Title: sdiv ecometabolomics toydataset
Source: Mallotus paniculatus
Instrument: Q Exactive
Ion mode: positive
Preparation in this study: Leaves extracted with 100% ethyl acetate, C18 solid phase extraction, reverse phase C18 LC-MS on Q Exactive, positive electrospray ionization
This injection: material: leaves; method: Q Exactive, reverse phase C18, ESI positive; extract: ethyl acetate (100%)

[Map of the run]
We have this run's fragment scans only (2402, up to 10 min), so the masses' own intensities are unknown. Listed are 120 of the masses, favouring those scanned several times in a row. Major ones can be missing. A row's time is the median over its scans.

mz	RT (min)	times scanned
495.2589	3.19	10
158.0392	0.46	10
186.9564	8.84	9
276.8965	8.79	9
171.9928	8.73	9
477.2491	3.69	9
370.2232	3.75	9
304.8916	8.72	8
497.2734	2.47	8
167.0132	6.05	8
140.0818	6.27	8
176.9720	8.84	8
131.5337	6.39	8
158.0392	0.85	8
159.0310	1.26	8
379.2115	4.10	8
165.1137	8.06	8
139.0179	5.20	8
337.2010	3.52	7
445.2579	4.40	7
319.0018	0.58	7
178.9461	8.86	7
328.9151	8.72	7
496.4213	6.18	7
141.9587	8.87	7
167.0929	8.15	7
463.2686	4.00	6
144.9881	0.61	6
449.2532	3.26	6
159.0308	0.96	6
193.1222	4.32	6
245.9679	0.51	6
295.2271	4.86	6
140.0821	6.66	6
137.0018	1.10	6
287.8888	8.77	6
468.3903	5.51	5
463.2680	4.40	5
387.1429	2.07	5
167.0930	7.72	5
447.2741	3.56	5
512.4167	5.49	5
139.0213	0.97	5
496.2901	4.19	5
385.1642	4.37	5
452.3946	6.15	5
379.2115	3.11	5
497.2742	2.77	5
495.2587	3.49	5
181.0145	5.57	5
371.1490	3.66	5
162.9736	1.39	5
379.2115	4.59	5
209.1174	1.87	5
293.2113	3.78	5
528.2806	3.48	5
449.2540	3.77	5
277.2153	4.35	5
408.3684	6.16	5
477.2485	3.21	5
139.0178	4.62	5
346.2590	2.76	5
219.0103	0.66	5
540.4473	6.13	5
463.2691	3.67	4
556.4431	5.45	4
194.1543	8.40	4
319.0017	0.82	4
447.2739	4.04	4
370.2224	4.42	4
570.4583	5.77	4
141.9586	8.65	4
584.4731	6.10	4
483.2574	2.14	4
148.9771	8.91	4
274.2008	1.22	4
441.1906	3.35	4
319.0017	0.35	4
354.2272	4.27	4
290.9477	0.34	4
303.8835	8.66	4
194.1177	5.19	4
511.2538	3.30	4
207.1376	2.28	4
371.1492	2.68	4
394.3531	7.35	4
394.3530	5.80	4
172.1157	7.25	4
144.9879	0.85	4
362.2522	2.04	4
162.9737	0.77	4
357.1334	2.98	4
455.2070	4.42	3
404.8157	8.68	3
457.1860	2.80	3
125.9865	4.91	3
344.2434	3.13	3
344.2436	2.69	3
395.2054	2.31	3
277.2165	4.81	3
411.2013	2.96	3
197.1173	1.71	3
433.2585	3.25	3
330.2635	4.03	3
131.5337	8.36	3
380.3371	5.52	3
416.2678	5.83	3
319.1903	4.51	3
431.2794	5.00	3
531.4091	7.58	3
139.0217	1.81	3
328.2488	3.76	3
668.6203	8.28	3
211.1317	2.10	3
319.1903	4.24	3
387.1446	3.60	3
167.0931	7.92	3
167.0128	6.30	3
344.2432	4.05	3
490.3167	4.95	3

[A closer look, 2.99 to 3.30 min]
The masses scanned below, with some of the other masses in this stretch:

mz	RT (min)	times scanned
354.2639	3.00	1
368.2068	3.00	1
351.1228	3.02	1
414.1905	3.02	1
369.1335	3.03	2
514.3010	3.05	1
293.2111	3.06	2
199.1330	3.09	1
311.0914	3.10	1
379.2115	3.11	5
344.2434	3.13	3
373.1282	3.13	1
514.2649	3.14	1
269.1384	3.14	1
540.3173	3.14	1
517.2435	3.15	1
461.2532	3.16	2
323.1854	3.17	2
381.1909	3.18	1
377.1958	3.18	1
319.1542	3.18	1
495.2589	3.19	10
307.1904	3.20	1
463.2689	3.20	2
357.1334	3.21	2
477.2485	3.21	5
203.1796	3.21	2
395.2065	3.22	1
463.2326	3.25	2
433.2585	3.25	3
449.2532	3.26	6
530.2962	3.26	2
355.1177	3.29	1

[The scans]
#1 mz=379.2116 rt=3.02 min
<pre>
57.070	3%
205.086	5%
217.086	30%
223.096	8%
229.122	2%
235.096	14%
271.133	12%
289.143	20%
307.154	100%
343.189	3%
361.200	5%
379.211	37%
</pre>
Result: Ion formula C21H31O6+; adduct and structure open.
Annotated peaks:
  205.086 C12H13O3+
  217.086 C13H13O3+
  223.096 C12H15O4+
  235.096 C13H15O4+
  289.143 C17H21O4+
  307.154 C17H23O5+
  361.200 C21H29O5+
  379.211 C21H31O6+ precursor

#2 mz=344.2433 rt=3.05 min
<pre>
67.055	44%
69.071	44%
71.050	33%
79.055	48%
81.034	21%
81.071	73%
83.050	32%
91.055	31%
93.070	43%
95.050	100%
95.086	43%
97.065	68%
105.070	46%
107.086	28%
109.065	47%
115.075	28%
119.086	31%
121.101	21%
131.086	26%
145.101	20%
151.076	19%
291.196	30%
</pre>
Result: C18H34NO5+; most likely C18H30O5 as [M+NH4]+. No structure assigned.
Annotated peaks:
  67.055 C5H7+
  69.071 C5H9+
  71.050 C4H7O+
  79.055 C6H7+
  81.034 C5H5O+
  81.071 C6H9+
  83.050 C5H7O+
  91.055 C7H7+
  93.070 C7H9+
  95.050 C6H7O+
  95.086 C7H11+
  97.065 C6H9O+
  105.070 C8H9+
  107.086 C8H11+
  109.065 C7H9O+
  115.075 C6H11O2+
  119.086 C9H11+
  121.101 C9H13+
  131.086 C10H11+
  145.101 C11H13+
  151.076 C9H11O2+
  291.196 C18H27O3+

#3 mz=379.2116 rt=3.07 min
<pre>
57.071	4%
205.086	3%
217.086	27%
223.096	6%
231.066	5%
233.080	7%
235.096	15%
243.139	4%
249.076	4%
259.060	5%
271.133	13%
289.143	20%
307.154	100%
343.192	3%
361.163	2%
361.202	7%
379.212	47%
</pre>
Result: C21H31O6+; most likely C21H30O6 as [M+H]+. No structure assigned.
Annotated peaks:
  57.071 C4H9+
  217.086 C13H13O3+
  223.096 C12H15O4+
  235.096 C13H15O4+
  243.139 C16H19O2+
  289.143 C17H21O4+
  307.154 C17H23O5+
  361.202 C21H29O5+
  379.212 C21H31O6+ precursor

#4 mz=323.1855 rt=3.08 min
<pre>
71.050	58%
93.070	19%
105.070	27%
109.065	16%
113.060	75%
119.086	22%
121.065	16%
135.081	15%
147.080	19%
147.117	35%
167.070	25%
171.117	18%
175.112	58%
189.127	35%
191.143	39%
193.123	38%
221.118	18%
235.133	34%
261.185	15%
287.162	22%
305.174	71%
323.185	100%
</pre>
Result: C18H27O5+; most likely C18H26O5 as [M+H]+. No structure assigned.
Annotated peaks:
  71.050 C4H7O+
  93.070 C7H9+
  105.070 C8H9+
  109.065 C7H9O+
  113.060 C6H9O2+
  119.086 C9H11+
  121.065 C8H9O+
  135.081 C9H11O+
  147.080 C10H11O+
  147.117 C11H15+
  167.070 C9H11O3+
  171.117 C13H15+
  175.112 C12H15O+
  189.127 C13H17O+
  191.143 C13H19O+
  193.123 C12H17O2+
  221.118 C13H17O3+
  235.133 C14H19O3+
  261.185 C17H25O2+
  305.174 C18H25O4+
  323.185 C18H27O5+ precursor

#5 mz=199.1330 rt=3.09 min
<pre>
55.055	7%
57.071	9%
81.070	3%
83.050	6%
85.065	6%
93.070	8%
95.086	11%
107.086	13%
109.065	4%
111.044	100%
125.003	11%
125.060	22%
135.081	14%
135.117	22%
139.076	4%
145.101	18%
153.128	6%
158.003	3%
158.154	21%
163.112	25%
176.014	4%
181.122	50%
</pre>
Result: Ion formula C11H19O3+; adduct and structure open.
Annotated peaks:
  55.055 C4H7+
  57.071 C4H9+
  83.050 C5H7O+
  85.065 C5H9O+
  93.070 C7H9+
  95.086 C7H11+
  107.086 C8H11+
  109.065 C7H9O+
  111.044 C6H7O2+
  125.060 C7H9O2+
  135.081 C9H11O+
  135.117 C10H15+
  139.076 C8H11O2+
  145.101 C11H13+
  153.128 C10H17O+
  163.112 C11H15O+
  181.122 C11H17O2+

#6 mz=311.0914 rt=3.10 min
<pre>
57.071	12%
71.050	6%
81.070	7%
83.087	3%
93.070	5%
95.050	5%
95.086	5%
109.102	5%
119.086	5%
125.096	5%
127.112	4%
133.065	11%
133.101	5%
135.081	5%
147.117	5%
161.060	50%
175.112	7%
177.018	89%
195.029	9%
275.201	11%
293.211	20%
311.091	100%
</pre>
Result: C18H15O5+; most likely C18H14O5 as [M+H]+. No structure assigned.
Annotated peaks:
  71.050 C4H7O+
  81.070 C6H9+
  93.070 C7H9+
  95.050 C6H7O+
  133.065 C9H9O+
  161.060 C10H9O2+
  177.018 C9H5O4+
  195.029 C9H7O5+
  311.091 C18H15O5+ precursor
Ranked candidates for C18H14O5 [M+H]+:
  COc1ccc(C2CC(=O)c3c(cc4occc4c3O)O2)cc1 (in silico) (0.13)
  COc1ccc(C2CC(=O)c3c(O)cc4occc4c3O2)cc1 (in silico) (0.04)
  something else (0.83)

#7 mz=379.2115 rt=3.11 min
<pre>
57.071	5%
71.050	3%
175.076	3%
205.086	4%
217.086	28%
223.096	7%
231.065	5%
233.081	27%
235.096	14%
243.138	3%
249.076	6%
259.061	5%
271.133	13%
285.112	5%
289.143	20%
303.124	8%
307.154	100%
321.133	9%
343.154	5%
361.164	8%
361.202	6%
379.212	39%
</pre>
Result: C21H31O6+; most likely C21H30O6 as [M+H]+. No structure assigned.
Annotated peaks:
  57.071 C4H9+
  205.086 C12H13O3+
  217.086 C13H13O3+
  223.096 C12H15O4+
  233.081 C13H13O4+
  235.096 C13H15O4+
  249.076 C13H13O5+
  289.143 C17H21O4+
  307.154 C17H23O5+
  321.133 C17H21O6+
  361.202 C21H29O5+
  379.212 C21H31O6+ precursor

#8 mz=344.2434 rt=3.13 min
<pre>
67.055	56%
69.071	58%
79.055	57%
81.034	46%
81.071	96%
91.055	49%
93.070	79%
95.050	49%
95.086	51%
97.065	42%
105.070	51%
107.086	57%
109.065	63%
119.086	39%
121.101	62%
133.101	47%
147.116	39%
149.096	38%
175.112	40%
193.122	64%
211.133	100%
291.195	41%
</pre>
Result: C18H34NO5+; most likely C18H30O5 as [M+NH4]+. No structure assigned.
Annotated peaks:
  67.055 C5H7+
  69.071 C5H9+
  79.055 C6H7+
  81.034 C5H5O+
  81.071 C6H9+
  91.055 C7H7+
  93.070 C7H9+
  95.050 C6H7O+
  95.086 C7H11+
  97.065 C6H9O+
  105.070 C8H9+
  107.086 C8H11+
  109.065 C7H9O+
  119.086 C9H11+
  121.101 C9H13+
  133.101 C10H13+
  147.116 C11H15+
  149.096 C10H13O+
  175.112 C12H15O+
  211.133 C12H19O3+
  291.195 C18H27O3+

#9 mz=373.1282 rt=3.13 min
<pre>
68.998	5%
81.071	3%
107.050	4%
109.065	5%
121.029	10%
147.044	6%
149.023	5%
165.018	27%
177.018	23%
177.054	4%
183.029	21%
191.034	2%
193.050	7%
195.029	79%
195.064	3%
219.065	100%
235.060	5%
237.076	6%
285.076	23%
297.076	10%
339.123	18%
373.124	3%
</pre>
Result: C20H21O7+; most likely C20H20O7 as [M+H]+. No structure assigned.
Annotated peaks:
  68.998 C3HO2+
  107.050 C7H7O+
  109.065 C7H9O+
  121.029 C7H5O2+
  147.044 C9H7O2+
  149.023 C8H5O3+
  165.018 C8H5O4+
  177.018 C9H5O4+
  183.029 C8H7O5+
  193.050 C10H9O4+
  195.029 C9H7O5+
  219.065 C12H11O4+
  235.060 C12H11O5+
  237.076 C12H13O5+
  285.076 C16H13O5+
  297.076 C17H13O5+

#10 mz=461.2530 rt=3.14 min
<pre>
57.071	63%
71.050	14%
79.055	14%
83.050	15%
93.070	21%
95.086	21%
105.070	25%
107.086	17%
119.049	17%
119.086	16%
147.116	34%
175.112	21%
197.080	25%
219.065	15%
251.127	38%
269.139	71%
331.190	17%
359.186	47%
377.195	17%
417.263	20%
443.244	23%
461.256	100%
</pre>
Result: Ion formula C26H37O7+; adduct and structure open.
Annotated peaks:
  57.071 C4H9+
  71.050 C4H7O+
  79.055 C6H7+
  83.050 C5H7O+
  93.070 C7H9+
  95.086 C7H11+
  105.070 C8H9+
  107.086 C8H11+
  119.049 C8H7O+
  119.086 C9H11+
  147.116 C11H15+
  175.112 C12H15O+
  219.065 C12H11O4+
  251.127 C14H19O4+
  269.139 C14H21O5+
  331.190 C20H27O4+
  359.186 C21H27O5+
  377.195 C21H29O6+
  417.263 C25H37O5+
  443.244 C26H35O6+
  461.256 C26H37O7+ precursor

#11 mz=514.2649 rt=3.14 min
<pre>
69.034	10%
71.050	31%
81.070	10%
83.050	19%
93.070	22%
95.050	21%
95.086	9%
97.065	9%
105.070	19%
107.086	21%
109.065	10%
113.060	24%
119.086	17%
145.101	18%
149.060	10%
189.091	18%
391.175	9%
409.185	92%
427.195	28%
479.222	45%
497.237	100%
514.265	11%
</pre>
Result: Best ion formula, uncertain: C25H40NO10+.
Annotated peaks:
  69.034 C4H5O+
  71.050 C4H7O+
  81.070 C6H9+
  83.050 C5H7O+
  93.070 C7H9+
  95.050 C6H7O+
  95.086 C7H11+
  97.065 C6H9O+
  105.070 C8H9+
  107.086 C8H11+
  109.065 C7H9O+
  113.060 C6H9O2+
  119.086 C9H11+
  145.101 C11H13+
  149.060 C9H9O2+
  189.091 C12H13O2+
  409.185 C21H29O8+
  427.195 C21H31O9+
  497.237 C25H37O10+
  514.265 C25H40NO10+ precursor

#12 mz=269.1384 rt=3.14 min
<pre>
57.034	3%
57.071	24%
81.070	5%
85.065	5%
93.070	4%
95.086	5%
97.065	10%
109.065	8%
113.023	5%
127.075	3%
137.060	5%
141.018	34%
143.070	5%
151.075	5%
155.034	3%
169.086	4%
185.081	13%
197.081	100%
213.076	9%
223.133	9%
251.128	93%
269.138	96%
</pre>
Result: Ion formula C14H21O5+; adduct and structure open.
Annotated peaks:
  57.071 C4H9+
  81.070 C6H9+
  85.065 C5H9O+
  95.086 C7H11+
  97.065 C6H9O+
  109.065 C7H9O+
  113.023 C5H5O3+
  137.060 C8H9O2+
  141.018 C6H5O4+
  143.070 C7H11O3+
  151.075 C9H11O2+
  185.081 C9H13O4+
  197.081 C10H13O4+
  213.076 C10H13O5+
  223.133 C13H19O3+
  251.128 C14H19O4+
  269.138 C14H21O5+ precursor

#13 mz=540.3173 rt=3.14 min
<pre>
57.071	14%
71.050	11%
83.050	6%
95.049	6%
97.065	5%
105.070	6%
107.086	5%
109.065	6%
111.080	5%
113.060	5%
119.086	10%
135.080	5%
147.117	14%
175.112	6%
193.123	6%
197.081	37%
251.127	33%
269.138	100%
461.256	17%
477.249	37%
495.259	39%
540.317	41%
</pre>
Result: Formula candidates: C28H46NO9+, score 0.66; C29H50NO4S2+, score 0.08. If C28H46NO9+: assigned ions: 495.259 C26H39O9+, 477.249 C26H37O8+, 461.256 C26H37O7+, 269.138 C14H21O5+, 251.127 C14H19O4+, 197.081 C10H13O4+, 193.123 C12H17O2+, 175.112 C12H15O+, 147.117 C11H15+, 135.080 C9H11O+, 119.086 C9H11+, 113.060 C6H9O2+, 111.080 C7H11O+, 109.065 C7H9O+, 107.086 C8H11+, 105.070 C8H9+, 97.065 C6H9O+, 95.049 C6H7O+, 83.050 C5H7O+, 71.050 C4H7O+, 57.071 C4H9+. Losses from the precursor: C2H7N to 495.259.

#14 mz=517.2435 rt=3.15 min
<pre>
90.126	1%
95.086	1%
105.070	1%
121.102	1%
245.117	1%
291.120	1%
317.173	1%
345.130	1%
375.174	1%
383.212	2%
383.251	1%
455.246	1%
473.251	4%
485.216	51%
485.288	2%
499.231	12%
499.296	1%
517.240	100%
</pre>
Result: Best ion formula, uncertain: C26H38NaO9+. Another ion of the same compound would help confirm this.
Annotated peaks:
  473.251 C25H38NaO7+
  485.216 C25H34NaO8+
  499.231 C26H36NaO8+
  517.240 C26H38NaO9+ precursor

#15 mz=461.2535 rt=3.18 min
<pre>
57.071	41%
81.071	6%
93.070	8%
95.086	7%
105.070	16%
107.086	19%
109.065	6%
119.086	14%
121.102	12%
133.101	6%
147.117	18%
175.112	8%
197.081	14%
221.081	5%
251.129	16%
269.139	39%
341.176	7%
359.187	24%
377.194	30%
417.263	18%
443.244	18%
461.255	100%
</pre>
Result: Ion formula C26H37O7+; adduct and structure open.
Annotated peaks:
  57.071 C4H9+
  81.071 C6H9+
  93.070 C7H9+
  95.086 C7H11+
  105.070 C8H9+
  107.086 C8H11+
  109.065 C7H9O+
  119.086 C9H11+
  121.102 C9H13+
  133.101 C10H13+
  147.117 C11H15+
  175.112 C12H15O+
  197.081 C10H13O4+
  221.081 C12H13O4+
  251.129 C14H19O4+
  269.139 C14H21O5+
  341.176 C21H25O4+
  359.187 C21H27O5+
  417.263 C25H37O5+
  443.244 C26H35O6+
  461.255 C26H37O7+ precursor

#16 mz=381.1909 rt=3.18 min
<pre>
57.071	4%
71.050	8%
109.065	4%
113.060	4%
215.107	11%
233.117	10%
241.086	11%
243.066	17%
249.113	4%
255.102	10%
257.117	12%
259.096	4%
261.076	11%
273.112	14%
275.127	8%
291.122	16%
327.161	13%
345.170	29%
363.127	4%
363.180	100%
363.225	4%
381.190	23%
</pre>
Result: C20H29O7+; most likely C20H28O7 as [M+H]+. No structure assigned.
Annotated peaks:
  57.071 C4H9+
  71.050 C4H7O+
  109.065 C7H9O+
  113.060 C6H9O2+
  215.107 C14H15O2+
  233.117 C14H17O3+
  249.113 C14H17O4+
  275.127 C16H19O4+
  327.161 C20H23O4+
  345.170 C20H25O5+
  363.180 C20H27O6+
  381.190 C20H29O7+ precursor

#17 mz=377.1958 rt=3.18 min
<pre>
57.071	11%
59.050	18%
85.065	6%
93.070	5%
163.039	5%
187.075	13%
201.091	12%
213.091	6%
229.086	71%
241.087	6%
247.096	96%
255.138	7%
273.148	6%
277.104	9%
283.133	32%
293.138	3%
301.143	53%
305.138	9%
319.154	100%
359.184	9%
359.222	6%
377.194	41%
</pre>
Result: Ion formula C21H29O6+; adduct and structure open.
Annotated peaks:
  57.071 C4H9+
  59.050 C3H7O+
  85.065 C5H9O+
  93.070 C7H9+
  163.039 C9H7O3+
  187.075 C12H11O2+
  201.091 C13H13O2+
  213.091 C14H13O2+
  229.086 C14H13O3+
  247.096 C14H15O4+
  255.138 C17H19O2+
  273.148 C17H21O3+
  283.133 C18H19O3+
  301.143 C18H21O4+
  305.138 C17H21O5+
  319.154 C18H23O5+
  359.184 C21H27O5+
  377.194 C21H29O6+ precursor

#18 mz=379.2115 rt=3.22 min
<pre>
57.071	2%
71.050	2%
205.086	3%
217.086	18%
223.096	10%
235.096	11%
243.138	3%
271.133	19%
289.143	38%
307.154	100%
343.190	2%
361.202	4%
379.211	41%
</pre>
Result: C21H31O6+; most likely C21H30O6 as [M+H]+. No structure assigned.
Annotated peaks:
  217.086 C13H13O3+
  223.096 C12H15O4+
  235.096 C13H15O4+
  289.143 C17H21O4+
  307.154 C17H23O5+
  379.211 C21H31O6+ precursor

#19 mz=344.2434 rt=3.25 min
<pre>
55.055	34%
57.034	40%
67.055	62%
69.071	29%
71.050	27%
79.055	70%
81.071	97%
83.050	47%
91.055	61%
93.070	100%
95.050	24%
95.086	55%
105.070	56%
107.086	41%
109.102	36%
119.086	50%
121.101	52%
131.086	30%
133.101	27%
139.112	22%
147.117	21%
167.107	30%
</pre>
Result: C18H34NO5+; most likely C18H30O5 as [M+NH4]+. No structure assigned.
Annotated peaks:
  55.055 C4H7+
  57.034 C3H5O+
  67.055 C5H7+
  69.071 C5H9+
  71.050 C4H7O+
  79.055 C6H7+
  81.071 C6H9+
  83.050 C5H7O+
  91.055 C7H7+
  93.070 C7H9+
  95.050 C6H7O+
  95.086 C7H11+
  105.070 C8H9+
  107.086 C8H11+
  109.102 C8H13+
  119.086 C9H11+
  121.101 C9H13+
  131.086 C10H11+
  133.101 C10H13+
  139.112 C9H15O+
  147.117 C11H15+
  167.107 C10H15O2+

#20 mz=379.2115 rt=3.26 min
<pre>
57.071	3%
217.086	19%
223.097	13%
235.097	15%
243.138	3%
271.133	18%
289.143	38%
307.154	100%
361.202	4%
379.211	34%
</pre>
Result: C21H31O6+; most likely C21H30O6 as [M+H]+. No structure assigned.
Annotated peaks:
  217.086 C13H13O3+
  223.097 C12H15O4+
  235.097 C13H15O4+
  289.143 C17H21O4+
  307.154 C17H23O5+
  379.211 C21H31O6+ precursor

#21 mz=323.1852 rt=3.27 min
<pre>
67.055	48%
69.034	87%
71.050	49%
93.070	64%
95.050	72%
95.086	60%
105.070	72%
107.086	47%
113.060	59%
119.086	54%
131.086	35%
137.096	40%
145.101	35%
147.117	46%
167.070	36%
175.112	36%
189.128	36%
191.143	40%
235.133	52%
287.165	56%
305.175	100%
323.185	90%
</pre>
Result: C18H27O5+; most likely C18H26O5 as [M+H]+. No structure assigned.
Annotated peaks:
  67.055 C5H7+
  69.034 C4H5O+
  71.050 C4H7O+
  93.070 C7H9+
  95.050 C6H7O+
  95.086 C7H11+
  105.070 C8H9+
  107.086 C8H11+
  113.060 C6H9O2+
  119.086 C9H11+
  131.086 C10H11+
  137.096 C9H13O+
  145.101 C11H13+
  147.117 C11H15+
  167.070 C9H11O3+
  175.112 C12H15O+
  189.128 C13H17O+
  191.143 C13H19O+
  235.133 C14H19O3+
  287.165 C18H23O3+
  305.175 C18H25O4+
  323.185 C18H27O5+ precursor
Ranked candidates for C18H26O5 [M+H]+:
  CC=CCC1C(=O)OC2OC3(C)CCC4C(C)CCC1C24OO3 (0.07)
  C=C1COC2OC3OC4(C)CCC5C(C)CCC(C12C)C35OO4 (0.04)
  C=CCC1(C)C(=O)OC2OC3(C)CCC4C(C)CCC1C24OO3 (0.03)
  something else (0.86)

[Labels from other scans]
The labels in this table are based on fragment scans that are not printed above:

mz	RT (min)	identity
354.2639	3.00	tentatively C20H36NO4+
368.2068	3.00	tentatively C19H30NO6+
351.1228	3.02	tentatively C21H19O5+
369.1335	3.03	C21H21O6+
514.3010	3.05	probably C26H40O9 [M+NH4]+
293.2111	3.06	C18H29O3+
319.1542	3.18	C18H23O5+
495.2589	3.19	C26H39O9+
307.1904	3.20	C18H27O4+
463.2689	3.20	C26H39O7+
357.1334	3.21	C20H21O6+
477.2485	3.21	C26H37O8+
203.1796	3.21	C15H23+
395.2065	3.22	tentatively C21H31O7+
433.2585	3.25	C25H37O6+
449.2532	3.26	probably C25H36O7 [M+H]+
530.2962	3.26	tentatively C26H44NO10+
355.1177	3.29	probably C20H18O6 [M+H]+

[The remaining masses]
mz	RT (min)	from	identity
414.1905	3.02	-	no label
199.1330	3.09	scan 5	C11H19O3+
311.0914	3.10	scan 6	probably C18H14O5 [M+H]+
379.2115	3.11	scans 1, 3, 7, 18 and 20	probably C21H30O6 [M+H]+
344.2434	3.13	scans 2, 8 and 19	probably C18H30O5 [M+NH4]+
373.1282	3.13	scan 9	probably C20H20O7 [M+H]+
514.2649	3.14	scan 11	tentatively C25H40NO10+
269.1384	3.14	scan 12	C14H21O5+
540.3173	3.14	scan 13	no label
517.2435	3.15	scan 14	tentatively C26H38NaO9+
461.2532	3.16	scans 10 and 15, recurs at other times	C26H37O7+ (perhaps background, or a peak's tail)
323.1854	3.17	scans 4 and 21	probably C18H26O5 [M+H]+
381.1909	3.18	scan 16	probably C20H28O7 [M+H]+
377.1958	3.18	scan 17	C21H29O6+
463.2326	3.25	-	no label